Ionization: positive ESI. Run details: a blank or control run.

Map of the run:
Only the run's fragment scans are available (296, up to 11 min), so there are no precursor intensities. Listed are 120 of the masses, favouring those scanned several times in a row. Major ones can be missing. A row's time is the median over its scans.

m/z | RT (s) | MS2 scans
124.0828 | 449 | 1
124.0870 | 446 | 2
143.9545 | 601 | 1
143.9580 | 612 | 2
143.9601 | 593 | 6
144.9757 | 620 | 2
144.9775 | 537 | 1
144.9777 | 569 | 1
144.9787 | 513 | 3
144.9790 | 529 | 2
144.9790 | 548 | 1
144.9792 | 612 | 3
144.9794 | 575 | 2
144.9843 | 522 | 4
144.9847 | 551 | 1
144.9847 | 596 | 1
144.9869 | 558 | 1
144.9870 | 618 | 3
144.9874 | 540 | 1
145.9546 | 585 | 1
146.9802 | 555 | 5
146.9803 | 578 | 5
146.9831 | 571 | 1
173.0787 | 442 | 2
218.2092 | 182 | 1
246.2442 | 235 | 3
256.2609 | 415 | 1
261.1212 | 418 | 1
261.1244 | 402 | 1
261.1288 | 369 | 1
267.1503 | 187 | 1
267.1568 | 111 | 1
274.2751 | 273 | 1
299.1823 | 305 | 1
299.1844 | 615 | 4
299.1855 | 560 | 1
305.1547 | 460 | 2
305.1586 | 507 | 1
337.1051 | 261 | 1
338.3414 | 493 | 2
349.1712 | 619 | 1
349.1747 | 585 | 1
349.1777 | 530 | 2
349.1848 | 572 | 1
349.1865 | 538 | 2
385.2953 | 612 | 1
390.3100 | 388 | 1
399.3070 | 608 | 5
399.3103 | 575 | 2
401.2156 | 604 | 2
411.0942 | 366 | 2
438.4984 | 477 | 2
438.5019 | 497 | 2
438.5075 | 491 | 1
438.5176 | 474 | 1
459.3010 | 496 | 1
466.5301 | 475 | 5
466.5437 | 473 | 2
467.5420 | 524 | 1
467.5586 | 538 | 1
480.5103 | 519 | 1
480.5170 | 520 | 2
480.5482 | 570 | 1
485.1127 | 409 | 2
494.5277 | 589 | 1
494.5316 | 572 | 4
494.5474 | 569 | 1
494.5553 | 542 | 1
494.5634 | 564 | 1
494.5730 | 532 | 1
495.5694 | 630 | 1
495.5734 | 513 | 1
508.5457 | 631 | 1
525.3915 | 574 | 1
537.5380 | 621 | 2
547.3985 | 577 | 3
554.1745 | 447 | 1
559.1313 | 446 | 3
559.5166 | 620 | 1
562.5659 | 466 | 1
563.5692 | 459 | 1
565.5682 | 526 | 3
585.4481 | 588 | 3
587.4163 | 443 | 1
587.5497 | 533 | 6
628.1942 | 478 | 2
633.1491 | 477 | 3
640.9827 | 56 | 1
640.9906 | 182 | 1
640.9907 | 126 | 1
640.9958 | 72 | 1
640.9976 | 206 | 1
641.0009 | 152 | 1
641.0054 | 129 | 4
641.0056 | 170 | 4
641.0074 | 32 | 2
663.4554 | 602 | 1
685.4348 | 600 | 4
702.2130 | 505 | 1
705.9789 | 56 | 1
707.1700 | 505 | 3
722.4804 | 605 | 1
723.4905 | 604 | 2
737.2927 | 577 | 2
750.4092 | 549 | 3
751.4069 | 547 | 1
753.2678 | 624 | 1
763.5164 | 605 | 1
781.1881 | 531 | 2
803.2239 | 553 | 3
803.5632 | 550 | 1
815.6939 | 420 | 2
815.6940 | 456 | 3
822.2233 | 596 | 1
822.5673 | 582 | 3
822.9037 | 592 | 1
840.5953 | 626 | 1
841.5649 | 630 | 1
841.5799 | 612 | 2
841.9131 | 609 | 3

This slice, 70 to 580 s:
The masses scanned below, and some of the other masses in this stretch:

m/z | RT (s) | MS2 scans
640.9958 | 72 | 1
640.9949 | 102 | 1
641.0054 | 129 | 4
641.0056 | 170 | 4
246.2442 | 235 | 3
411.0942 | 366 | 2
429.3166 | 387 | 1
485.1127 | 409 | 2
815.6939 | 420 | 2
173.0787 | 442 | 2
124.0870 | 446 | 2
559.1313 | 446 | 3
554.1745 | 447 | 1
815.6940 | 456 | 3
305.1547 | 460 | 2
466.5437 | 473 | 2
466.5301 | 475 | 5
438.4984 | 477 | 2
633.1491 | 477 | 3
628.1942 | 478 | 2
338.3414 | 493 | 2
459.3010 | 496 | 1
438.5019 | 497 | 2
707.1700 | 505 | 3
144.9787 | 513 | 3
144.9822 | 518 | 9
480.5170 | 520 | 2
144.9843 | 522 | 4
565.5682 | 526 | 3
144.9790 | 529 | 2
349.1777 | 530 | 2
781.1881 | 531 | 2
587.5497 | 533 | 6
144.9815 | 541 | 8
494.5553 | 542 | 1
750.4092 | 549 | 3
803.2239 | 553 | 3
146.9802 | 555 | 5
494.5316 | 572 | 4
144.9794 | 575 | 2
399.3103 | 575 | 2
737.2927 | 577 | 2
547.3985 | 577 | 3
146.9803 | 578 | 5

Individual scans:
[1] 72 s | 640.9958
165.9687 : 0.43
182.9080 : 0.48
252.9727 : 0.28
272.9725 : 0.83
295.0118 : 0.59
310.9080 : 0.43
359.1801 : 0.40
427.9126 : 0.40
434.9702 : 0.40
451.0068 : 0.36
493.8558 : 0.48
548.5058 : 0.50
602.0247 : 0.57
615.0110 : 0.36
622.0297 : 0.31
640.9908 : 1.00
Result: Reads as inorganic or metal-containing ion. (p = 0.65)

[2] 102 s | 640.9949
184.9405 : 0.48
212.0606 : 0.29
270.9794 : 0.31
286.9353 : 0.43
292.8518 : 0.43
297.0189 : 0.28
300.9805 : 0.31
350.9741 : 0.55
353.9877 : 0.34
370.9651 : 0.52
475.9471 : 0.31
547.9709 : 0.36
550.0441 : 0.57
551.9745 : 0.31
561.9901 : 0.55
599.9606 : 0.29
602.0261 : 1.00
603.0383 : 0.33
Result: Reads as inorganic or metal-containing ion. (p = 0.65)

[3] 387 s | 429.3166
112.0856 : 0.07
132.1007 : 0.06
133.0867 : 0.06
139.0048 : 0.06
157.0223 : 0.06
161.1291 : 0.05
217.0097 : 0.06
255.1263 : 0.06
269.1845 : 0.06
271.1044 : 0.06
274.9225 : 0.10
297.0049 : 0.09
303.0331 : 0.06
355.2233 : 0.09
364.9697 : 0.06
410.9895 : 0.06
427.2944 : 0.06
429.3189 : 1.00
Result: Best ion formula, uncertain: C22H46NaO6+. This scan alone may not settle the call.

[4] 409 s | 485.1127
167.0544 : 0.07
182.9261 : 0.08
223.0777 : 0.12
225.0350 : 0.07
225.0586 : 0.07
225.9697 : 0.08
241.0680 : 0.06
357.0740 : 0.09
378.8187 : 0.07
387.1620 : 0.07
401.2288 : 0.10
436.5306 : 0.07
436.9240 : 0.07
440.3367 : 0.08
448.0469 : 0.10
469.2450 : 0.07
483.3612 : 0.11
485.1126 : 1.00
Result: Best ion formula, uncertain: C23H21F3N2NaO3S+. Another ion of the same compound would help confirm this.

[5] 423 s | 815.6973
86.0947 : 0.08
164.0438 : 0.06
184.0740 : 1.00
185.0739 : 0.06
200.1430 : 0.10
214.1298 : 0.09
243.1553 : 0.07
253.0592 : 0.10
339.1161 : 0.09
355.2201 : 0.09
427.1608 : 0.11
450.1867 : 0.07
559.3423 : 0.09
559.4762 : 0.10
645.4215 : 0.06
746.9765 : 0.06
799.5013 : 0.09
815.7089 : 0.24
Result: Level 3: SM 42:1;O2 | C47H95N2O6P | [M+H]+. Sum composition; the individual chains are not resolved.

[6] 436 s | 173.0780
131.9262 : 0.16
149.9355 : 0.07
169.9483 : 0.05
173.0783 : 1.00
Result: Reads as inorganic or metal-containing ion. This scan alone may not settle the call. (p = 0.78)

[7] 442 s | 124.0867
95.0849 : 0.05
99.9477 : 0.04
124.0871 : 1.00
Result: Best ion formula, uncertain: C6H10N3+. This scan alone may not settle the call.

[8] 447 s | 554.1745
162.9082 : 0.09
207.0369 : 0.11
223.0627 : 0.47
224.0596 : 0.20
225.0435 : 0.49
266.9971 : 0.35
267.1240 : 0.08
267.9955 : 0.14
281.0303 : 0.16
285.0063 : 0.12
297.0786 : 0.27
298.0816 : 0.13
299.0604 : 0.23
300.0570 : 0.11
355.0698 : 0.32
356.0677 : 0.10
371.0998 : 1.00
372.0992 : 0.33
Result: Reads as siloxane background ion. This scan alone may not settle the call. (p = 0.93)

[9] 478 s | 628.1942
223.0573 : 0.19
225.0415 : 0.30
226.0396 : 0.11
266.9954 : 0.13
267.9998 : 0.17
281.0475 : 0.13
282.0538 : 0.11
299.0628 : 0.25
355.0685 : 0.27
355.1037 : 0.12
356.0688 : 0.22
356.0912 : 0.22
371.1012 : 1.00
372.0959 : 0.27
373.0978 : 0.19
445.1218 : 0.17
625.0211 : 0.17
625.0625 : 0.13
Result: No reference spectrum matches. No formula scored well.

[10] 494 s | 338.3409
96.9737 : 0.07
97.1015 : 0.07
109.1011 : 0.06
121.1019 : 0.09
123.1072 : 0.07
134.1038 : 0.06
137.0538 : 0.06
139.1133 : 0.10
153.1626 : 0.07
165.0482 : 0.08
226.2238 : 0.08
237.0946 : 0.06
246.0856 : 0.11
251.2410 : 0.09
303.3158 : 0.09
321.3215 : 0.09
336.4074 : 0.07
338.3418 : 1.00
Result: The ion is C22H44NO+. This scan alone may not settle the call.

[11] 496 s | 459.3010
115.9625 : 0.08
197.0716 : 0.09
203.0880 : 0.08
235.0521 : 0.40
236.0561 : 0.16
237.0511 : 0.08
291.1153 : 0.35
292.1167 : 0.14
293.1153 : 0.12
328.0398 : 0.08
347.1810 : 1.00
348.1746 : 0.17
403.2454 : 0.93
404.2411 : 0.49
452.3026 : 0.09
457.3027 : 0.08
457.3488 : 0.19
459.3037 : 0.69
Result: Best ion formula, uncertain: C28H44O3P+. This scan alone may not settle the call. Much of the strong signal is not assigned to this ion.

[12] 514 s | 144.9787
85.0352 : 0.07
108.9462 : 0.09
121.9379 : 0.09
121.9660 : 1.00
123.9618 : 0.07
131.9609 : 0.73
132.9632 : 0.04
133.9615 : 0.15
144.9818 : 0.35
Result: Reads as inorganic or metal-containing ion. (p = 0.80)

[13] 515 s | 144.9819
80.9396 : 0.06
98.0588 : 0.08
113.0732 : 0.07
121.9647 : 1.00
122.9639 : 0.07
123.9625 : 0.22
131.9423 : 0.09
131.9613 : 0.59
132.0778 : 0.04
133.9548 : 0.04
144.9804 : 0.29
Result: Reads as inorganic or metal-containing ion. (p = 0.80)

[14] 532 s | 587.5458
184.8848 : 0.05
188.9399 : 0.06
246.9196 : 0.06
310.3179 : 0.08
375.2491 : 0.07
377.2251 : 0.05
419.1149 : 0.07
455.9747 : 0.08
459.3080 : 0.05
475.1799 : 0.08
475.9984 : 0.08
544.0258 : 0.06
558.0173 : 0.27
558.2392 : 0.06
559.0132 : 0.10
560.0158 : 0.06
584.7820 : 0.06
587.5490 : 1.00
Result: Best ion formula, uncertain: C36H72N2NaO2+. Another ion of the same compound would help confirm this.

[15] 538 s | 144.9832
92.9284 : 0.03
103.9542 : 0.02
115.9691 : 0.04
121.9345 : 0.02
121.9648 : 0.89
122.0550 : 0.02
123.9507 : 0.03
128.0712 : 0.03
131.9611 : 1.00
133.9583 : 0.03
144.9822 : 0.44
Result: Reads as inorganic or metal-containing ion. (p = 0.80)

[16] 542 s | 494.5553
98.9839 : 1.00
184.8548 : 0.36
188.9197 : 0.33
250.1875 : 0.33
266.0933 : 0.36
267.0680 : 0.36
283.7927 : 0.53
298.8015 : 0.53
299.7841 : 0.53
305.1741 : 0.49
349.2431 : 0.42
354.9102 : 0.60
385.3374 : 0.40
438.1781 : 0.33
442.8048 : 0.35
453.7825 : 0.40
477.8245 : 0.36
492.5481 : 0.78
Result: Reads as inorganic or metal-containing ion. (p = 0.65)

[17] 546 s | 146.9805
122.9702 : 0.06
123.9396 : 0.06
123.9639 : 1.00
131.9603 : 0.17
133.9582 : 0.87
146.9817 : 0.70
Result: Reads as inorganic or metal-containing ion. (p = 0.80)

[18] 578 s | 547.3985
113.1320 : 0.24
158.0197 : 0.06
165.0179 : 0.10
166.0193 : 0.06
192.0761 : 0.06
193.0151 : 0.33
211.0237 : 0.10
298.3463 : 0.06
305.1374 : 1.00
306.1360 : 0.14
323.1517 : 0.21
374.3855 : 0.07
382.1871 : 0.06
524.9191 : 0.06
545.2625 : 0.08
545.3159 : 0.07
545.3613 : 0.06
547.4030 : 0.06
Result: Assigned product ions: 305.1374 C17H21O5+, 113.1320 C8H17+. Likely formula C33H54O6 ([M+H]+, ion C33H55O6+). (p = 0.95) Likely class: Benzene and substituted derivatives.

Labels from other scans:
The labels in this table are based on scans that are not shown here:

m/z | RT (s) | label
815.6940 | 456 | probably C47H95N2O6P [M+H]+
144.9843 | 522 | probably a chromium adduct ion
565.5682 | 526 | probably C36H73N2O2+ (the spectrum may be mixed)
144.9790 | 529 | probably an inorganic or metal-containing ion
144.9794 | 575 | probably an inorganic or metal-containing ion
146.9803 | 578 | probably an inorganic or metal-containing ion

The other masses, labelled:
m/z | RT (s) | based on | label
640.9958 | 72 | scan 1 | probably an inorganic or metal-containing ion
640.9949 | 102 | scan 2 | probably an inorganic or metal-containing ion
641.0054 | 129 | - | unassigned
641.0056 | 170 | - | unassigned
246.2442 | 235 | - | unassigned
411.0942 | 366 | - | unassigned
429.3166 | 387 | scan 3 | tentatively C22H46NaO6+
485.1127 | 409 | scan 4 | tentatively C23H21F3N2NaO3S+
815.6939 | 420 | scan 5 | SM 42:1;O2, C47H95N2O6P [M+H]+
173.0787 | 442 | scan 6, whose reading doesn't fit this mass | unassigned
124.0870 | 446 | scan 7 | tentatively C6H10N3+
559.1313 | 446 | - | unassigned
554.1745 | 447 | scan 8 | probably a siloxane background ion
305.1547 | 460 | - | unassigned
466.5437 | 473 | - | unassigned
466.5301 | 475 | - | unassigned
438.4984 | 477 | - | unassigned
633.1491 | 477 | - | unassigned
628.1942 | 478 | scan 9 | unassigned
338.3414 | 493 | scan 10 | probably C22H44NO+
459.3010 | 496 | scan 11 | tentatively C28H44O3P+ (the spectrum may be mixed)
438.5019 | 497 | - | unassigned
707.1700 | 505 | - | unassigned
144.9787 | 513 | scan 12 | probably an inorganic or metal-containing ion
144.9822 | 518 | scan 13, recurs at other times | probably an inorganic or metal-containing ion (perhaps background, or a peak's tail)
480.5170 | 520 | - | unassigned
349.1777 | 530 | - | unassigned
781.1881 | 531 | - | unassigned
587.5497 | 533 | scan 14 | tentatively C36H72N2NaO2+
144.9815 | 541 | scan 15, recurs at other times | probably an inorganic or metal-containing ion (perhaps background, or a peak's tail)
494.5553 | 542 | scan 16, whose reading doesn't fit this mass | unassigned
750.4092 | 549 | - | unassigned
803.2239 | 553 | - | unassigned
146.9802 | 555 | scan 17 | probably an inorganic or metal-containing ion
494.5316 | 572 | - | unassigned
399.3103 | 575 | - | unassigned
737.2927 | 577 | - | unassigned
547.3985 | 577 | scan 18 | probably C33H54O6 [M+H]+